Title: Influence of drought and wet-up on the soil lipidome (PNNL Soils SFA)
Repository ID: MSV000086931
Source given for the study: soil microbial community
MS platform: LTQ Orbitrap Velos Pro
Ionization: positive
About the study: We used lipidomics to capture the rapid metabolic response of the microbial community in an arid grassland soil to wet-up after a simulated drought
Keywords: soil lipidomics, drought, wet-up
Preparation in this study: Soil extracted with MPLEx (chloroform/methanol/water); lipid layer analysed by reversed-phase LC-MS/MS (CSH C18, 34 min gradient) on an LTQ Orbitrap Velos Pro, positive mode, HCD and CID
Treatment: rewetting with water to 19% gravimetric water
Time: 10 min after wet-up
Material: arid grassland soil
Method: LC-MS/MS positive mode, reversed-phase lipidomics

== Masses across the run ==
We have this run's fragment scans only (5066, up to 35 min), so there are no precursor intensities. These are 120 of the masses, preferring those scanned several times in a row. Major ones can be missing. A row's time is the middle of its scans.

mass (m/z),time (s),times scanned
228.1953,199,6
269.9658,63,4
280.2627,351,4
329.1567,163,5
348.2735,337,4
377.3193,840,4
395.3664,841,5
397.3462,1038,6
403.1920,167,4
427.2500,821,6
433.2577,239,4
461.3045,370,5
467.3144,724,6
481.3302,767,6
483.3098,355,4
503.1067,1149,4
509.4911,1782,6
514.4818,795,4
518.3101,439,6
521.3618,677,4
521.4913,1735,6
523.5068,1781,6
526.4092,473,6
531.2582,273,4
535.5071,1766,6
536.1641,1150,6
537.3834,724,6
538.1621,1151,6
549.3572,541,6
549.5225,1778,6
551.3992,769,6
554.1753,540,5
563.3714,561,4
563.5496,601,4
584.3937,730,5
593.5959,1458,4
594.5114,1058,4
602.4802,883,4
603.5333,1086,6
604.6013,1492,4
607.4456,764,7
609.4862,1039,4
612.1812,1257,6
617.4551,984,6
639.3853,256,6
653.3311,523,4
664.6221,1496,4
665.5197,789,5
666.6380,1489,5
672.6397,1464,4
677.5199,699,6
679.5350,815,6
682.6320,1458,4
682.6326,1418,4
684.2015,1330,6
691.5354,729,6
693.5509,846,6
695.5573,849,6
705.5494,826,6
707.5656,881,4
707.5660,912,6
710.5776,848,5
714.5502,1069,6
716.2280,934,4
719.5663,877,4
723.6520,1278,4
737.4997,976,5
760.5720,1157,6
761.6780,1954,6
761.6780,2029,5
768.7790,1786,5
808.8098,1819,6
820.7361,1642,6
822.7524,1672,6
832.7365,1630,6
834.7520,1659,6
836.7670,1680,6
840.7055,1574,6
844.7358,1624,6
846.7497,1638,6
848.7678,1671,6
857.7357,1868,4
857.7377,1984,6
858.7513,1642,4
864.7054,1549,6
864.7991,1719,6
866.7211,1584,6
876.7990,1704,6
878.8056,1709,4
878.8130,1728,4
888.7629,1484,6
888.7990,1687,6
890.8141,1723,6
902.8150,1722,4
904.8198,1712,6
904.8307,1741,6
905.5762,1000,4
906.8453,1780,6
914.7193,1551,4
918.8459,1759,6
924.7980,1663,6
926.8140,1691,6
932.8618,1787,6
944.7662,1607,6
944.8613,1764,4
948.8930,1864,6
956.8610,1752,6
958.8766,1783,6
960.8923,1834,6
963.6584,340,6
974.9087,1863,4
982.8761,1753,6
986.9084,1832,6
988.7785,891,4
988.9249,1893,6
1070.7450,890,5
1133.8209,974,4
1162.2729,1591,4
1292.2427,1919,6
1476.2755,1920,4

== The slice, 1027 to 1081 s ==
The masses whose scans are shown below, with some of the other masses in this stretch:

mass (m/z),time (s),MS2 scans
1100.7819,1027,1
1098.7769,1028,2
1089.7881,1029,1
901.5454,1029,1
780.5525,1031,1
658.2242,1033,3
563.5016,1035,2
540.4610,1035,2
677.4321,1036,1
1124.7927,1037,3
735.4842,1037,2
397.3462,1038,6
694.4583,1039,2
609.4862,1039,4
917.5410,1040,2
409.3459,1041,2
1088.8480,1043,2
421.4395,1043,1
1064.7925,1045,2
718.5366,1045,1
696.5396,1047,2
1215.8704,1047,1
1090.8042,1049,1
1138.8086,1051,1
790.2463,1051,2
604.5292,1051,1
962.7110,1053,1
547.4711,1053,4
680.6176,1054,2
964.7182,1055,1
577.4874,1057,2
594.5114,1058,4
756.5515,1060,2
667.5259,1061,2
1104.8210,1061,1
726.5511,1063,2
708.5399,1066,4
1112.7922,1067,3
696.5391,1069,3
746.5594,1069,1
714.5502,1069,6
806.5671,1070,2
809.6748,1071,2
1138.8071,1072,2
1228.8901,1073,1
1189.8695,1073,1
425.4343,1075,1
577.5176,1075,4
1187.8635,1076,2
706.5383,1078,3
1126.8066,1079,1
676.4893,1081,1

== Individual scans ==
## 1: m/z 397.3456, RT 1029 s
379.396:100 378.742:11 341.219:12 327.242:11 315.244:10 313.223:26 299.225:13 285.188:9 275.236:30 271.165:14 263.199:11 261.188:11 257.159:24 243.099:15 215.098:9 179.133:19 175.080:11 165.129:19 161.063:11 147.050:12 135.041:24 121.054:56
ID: Composition C28H45O+; not identified further. A better scan would help confirm this. Some main peaks are unassigned, so the spectrum may be mixed.

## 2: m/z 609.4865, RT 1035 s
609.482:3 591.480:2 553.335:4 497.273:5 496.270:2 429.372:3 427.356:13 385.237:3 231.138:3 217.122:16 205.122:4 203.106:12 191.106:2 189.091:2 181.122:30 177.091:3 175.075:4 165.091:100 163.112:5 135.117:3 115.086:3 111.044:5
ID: Ion formula probably C40H65O4+. Confidence 0.81.
Fragment ions:
- 111.044 = C6H7O2+
- 163.112 = C11H15O+
- 165.091 = C10H13O2+
- 181.122 = C11H17O2+
- 203.106 = C13H15O2+
- 217.122 = C14H17O2+
- 427.356 = C29H47O2+
- 609.482 = precursor

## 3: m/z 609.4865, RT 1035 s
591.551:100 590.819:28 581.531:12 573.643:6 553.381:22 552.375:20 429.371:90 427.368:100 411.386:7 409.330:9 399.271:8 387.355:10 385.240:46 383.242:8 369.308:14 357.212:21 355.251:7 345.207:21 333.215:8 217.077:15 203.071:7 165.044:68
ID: Ion formula probably C40H65O4+. A better scan would help confirm this. Some main peaks are unassigned, so the spectrum may be mixed.

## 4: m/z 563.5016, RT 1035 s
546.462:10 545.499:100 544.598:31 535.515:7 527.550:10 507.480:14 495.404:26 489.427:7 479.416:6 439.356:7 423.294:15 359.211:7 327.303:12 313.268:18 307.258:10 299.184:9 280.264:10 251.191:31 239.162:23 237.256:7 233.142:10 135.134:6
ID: Ion formula probably C36H67O4+.

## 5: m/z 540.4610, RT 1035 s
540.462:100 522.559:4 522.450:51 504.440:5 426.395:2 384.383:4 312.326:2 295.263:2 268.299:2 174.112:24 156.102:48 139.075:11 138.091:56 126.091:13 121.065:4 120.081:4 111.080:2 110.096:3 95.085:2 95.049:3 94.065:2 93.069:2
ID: Likely the lipid Cer 32:2;O4 (C32H61NO5, [M+H]+). Confidence 0.87.
Fragment ions:
- 95.049 = C6H7O+
- 95.085 = C7H11+
- 110.096 = C7H12N+
- 120.081 = C8H10N+
- 121.065 = C8H9O+
- 126.091 = C7H12NO+
- 138.091 = C8H12NO+
- 139.075 = C8H11O2+
- 156.102 = C8H14NO2+
- 174.112 = C8H16NO3+
- 268.299 = C18H38N+
- 312.326 = C20H42NO+
- 384.383 = C24H50NO2+
- 504.440 = C32H58NO3+ loss of 2 H2O
- 522.450 = C32H60NO4+ loss of H2O
- 540.462 = precursor

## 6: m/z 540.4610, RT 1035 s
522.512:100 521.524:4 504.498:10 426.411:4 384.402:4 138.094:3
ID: Composition C32H62NO5+; not identified further. A better scan would help confirm this. Some main peaks are unassigned, so the spectrum may be mixed.

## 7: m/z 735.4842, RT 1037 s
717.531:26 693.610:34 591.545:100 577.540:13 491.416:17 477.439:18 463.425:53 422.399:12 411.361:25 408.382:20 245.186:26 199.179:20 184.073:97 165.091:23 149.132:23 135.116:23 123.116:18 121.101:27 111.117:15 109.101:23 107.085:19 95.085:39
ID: By mass alone: 149.132 C11H17+, 135.116 C10H15+, 123.116 C9H15+, 121.101 C9H13+, 111.117 C8H15+, 109.101 C8H13+, 107.085 C8H11+, 95.085 C7H11+.

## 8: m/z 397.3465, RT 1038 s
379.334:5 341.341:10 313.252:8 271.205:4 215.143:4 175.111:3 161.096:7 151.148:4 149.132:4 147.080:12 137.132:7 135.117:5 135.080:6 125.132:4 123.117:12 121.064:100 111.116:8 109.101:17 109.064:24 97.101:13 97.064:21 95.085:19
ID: Ion formula probably C28H45O+. A better scan would help confirm this. Confidence 0.82.
Fragment ions:
- 95.085 = C7H11+
- 97.064 = C6H9O+
- 97.101 = C7H13+
- 109.064 = C7H9O+
- 109.101 = C8H13+
- 111.116 = C8H15+
- 121.064 = C8H9O+
- 123.117 = C9H15+
- 135.080 = C9H11O+
- 135.117 = C10H15+
- 137.132 = C10H17+
- 147.080 = C10H11O+
- 149.132 = C11H17+
- 161.096 = C11H13O+
- 313.252 = C22H33O+ loss of C6H12
- 379.334 = C28H43+ loss of H2O

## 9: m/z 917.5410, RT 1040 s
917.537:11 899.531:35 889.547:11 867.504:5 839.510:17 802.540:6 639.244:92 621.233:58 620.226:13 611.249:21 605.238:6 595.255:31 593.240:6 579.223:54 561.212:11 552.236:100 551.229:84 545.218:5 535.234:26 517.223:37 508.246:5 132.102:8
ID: Precursor loses H2O to 899.531, CO to 889.547. By mass alone: 132.102 C6H14NO2+.

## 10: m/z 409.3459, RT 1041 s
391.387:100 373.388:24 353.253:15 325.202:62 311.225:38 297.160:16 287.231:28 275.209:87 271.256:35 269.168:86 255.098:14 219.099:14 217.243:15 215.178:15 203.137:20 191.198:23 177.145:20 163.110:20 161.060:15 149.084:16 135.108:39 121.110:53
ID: Composition C29H45O+; not identified further. A better scan would help confirm this. Some main peaks are unassigned, so the spectrum may be mixed.

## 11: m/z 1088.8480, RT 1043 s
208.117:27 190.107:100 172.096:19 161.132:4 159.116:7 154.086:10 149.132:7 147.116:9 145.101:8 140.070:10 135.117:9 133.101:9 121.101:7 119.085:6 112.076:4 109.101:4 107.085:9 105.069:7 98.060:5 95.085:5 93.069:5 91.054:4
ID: By mass alone: 172.096 C8H14NO3+, 159.116 C12H15+, 154.086 C8H12NO2+, 149.132 C11H17+, 147.116 C11H15+, 145.101 C11H13+, 140.070 C7H10NO2+, 135.117 C10H15+, 133.101 C10H13+, 121.101 C9H13+, 119.085 C9H11+, 107.085 C8H11+, 105.069 C8H9+, 98.060 C5H8NO+, 95.085 C7H11+, 93.069 C7H9+.

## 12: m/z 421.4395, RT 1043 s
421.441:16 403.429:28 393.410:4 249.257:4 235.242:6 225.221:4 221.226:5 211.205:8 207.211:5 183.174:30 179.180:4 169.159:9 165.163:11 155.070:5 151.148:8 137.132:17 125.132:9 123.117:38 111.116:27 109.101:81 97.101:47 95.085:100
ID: Ion C29H57O+, likely [M+H]+ of C29H56O; structure open. Confidence 0.80.
Structure candidates for C29H56O [M+H]+, most likely first:
- nonacos-10-en-2-one, CCCCCCCCCCCCCCCCCCC=CCCCCCCCC(C)=O (0.18)
- other (0.82)
Fragment ions:
- 95.085 = C7H11+
- 97.101 = C7H13+
- 109.101 = C8H13+
- 111.116 = C8H15+
- 123.117 = C9H15+
- 125.132 = C9H17+
- 137.132 = C10H17+
- 151.148 = C11H19+
- 165.163 = C12H21+
- 169.159 = C11H21O+
- 179.180 = C13H23+
- 183.174 = C12H23O+
- 207.211 = C15H27+
- 211.205 = C14H27O+
- 221.226 = C16H29+
- 225.221 = C15H29O+
- 235.242 = C17H31+
- 249.257 = C18H33+
- 393.410 = C27H53O+ loss of C2H4
- 403.429 = C29H55+ loss of H2O
- 421.441 = precursor

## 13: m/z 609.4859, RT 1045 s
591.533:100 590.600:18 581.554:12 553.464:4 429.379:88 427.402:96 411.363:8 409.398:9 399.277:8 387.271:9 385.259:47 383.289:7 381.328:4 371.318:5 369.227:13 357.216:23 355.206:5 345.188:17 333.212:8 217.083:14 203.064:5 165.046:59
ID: Ion formula probably C40H65O4+. A better scan would help confirm this. Some main peaks are unassigned, so the spectrum may be mixed.

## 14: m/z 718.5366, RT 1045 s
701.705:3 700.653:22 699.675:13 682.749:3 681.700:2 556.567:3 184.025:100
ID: Ion formula probably C39H77NO8P+. A better scan would help confirm this.

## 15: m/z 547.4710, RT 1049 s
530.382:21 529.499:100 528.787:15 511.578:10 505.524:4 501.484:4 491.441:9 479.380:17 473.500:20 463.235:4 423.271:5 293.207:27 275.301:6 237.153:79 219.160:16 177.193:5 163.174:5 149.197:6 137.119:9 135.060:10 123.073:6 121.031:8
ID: Ion formula probably C35H63O4+. A better scan would help confirm this. Some main peaks are unassigned, so the spectrum may be mixed.

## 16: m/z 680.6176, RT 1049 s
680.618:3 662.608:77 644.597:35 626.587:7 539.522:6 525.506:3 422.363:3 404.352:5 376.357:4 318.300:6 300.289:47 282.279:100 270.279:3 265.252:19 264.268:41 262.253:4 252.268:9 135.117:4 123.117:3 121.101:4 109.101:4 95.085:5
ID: Likely the lipid Cer 42:2;O4 (C42H81NO5, [M+H]+). Confidence 0.78.
Fragment ions:
- 95.085 = C7H11+
- 252.268 = C17H34N+
- 264.268 = C18H34N+
- 265.252 = C18H33O+
- 282.279 = C18H36NO+
- 300.289 = C18H38NO2+
- 318.300 = C18H40NO3+
- 626.587 = C42H76NO2+ loss of 3 H2O
- 644.597 = C42H78NO3+ loss of 2 H2O
- 662.608 = C42H80NO4+ loss of H2O
- 680.618 = precursor

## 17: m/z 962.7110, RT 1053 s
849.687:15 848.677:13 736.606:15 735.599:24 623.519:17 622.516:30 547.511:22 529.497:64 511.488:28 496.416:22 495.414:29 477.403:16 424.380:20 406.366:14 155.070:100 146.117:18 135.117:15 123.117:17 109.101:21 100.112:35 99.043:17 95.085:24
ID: By mass alone: 155.070 C8H11O3+, 135.117 C10H15+, 123.117 C9H15+, 109.101 C8H13+, 100.112 C6H14N+, 95.085 C7H11+.

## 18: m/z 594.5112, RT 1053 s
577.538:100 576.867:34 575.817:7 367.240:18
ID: Likely inorganic or metal-containing ion. Confidence 0.80.

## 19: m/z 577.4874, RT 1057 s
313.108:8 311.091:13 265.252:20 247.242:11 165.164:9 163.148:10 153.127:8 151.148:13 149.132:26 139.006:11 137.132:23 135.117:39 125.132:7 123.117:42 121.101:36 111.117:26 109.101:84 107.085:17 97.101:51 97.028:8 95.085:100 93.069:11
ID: By mass alone: 165.164 C12H21+, 163.148 C12H19+, 153.127 C10H17O+, 151.148 C11H19+, 149.132 C11H17+, 137.132 C10H17+, 135.117 C10H15+, 125.132 C9H17+, 123.117 C9H15+, 121.101 C9H13+, 111.117 C8H15+, 109.101 C8H13+, 107.085 C8H11+, 97.101 C7H13+, 95.085 C7H11+, 93.069 C7H9+. Candidate ion formulas, none certain: C30H65N4O6+, score 0.10.

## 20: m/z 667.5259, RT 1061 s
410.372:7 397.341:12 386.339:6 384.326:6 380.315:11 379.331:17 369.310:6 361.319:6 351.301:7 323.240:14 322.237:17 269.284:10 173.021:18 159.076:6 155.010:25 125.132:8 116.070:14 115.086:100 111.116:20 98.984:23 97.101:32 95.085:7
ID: Ion formula probably C36H76O8P+.

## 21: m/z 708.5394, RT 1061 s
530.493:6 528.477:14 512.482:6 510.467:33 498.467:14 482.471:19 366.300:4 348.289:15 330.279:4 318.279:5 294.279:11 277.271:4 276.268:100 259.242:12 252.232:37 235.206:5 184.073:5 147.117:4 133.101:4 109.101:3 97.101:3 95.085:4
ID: A weak lead: HexCer 35:4;O2, C41H73NO8, [M+H]+. Confidence 0.64.
Fragment ions:
- 95.085 = C7H11+
- 133.101 = C10H13+
- 147.117 = C11H15+
- 235.206 = C16H27O+
- 252.232 = C16H30NO+
- 259.242 = C19H31+
- 276.268 = C19H34N+
- 294.279 = C19H36NO+
- 318.279 = C21H36NO+
- 330.279 = C22H36NO+
- 348.289 = C22H38NO2+
- 482.471 = C34H60N+
- 498.467 = C34H60NO+
- 510.467 = C35H60NO+
- 512.482 = C35H62NO+
- 528.477 = C35H62NO2+
- 530.493 = C35H64NO2+

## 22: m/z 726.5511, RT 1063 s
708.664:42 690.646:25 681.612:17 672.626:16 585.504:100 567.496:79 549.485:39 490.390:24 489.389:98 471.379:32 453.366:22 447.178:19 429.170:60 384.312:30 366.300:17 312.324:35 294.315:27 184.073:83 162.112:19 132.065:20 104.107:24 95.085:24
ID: By mass alone: 162.112 C7H16NO3+, 132.065 C5H10NO3+, 104.107 C5H14NO+, 95.085 C7H11+. Possible markers: 104.107 (choline).

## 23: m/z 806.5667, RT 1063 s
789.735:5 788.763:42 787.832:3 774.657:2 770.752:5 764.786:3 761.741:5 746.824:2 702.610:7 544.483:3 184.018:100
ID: Ion formula probably C46H81NO8P+. A better scan would help confirm this.

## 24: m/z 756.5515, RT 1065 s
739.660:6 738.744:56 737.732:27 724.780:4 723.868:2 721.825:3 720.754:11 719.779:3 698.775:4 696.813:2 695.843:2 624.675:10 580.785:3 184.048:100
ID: Ion formula probably C42H79NO8P+. A better scan would help confirm this.

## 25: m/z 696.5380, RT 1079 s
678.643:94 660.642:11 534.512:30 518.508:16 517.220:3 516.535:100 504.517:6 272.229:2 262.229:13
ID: Likely inorganic or metal-containing ion. Confidence 0.80.

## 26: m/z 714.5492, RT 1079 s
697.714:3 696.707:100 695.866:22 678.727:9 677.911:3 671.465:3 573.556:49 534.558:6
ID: Ion formula probably C40H76NO9+. A better scan would help confirm this. Some main peaks are unassigned, so the spectrum may be mixed.

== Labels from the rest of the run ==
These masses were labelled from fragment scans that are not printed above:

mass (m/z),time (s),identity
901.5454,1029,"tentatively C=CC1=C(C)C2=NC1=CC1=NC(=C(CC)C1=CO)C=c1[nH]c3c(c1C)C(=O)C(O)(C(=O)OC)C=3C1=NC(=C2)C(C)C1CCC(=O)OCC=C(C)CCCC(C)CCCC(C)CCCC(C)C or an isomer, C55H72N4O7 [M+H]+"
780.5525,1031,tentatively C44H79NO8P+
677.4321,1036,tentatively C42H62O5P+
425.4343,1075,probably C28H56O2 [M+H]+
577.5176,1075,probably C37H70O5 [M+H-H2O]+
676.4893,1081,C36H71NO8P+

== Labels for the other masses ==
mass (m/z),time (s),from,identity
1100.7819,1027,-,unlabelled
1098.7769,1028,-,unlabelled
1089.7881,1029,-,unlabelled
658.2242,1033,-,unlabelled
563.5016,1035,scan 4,tentatively C36H67O4+
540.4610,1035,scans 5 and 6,"likely Cer 32:2;O4, C32H61NO5 [M+H]+"
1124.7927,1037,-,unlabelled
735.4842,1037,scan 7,unlabelled
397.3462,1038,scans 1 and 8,probably C28H45O+ (the spectrum may be mixed)
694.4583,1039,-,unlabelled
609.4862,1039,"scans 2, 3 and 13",tentatively C40H65O4+
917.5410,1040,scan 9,unlabelled
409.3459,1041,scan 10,probably C29H45O+ (the spectrum may be mixed)
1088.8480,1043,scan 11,unlabelled
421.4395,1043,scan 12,probably C29H56O [M+H]+
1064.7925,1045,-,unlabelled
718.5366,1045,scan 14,tentatively C39H77NO8P+
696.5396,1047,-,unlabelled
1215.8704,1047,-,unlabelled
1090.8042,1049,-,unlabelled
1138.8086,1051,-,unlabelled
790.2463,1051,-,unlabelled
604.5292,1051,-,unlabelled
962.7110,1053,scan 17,unlabelled
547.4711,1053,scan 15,tentatively C35H63O4+ (the spectrum may be mixed)
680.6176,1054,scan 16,"likely Cer 42:2;O4, C42H81NO5 [M+H]+"
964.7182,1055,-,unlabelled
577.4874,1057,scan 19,unlabelled
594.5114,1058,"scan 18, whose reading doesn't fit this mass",unlabelled
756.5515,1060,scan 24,tentatively C42H79NO8P+
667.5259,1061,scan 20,tentatively C36H76O8P+
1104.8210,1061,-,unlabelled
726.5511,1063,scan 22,unlabelled
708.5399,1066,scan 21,"tentatively HexCer 35:4;O2, C41H73NO8 [M+H]+"
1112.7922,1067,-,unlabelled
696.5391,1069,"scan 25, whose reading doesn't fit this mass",unlabelled
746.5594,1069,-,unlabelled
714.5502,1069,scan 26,tentatively C40H76NO9+ (the spectrum may be mixed)
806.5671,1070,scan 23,tentatively C46H81NO8P+
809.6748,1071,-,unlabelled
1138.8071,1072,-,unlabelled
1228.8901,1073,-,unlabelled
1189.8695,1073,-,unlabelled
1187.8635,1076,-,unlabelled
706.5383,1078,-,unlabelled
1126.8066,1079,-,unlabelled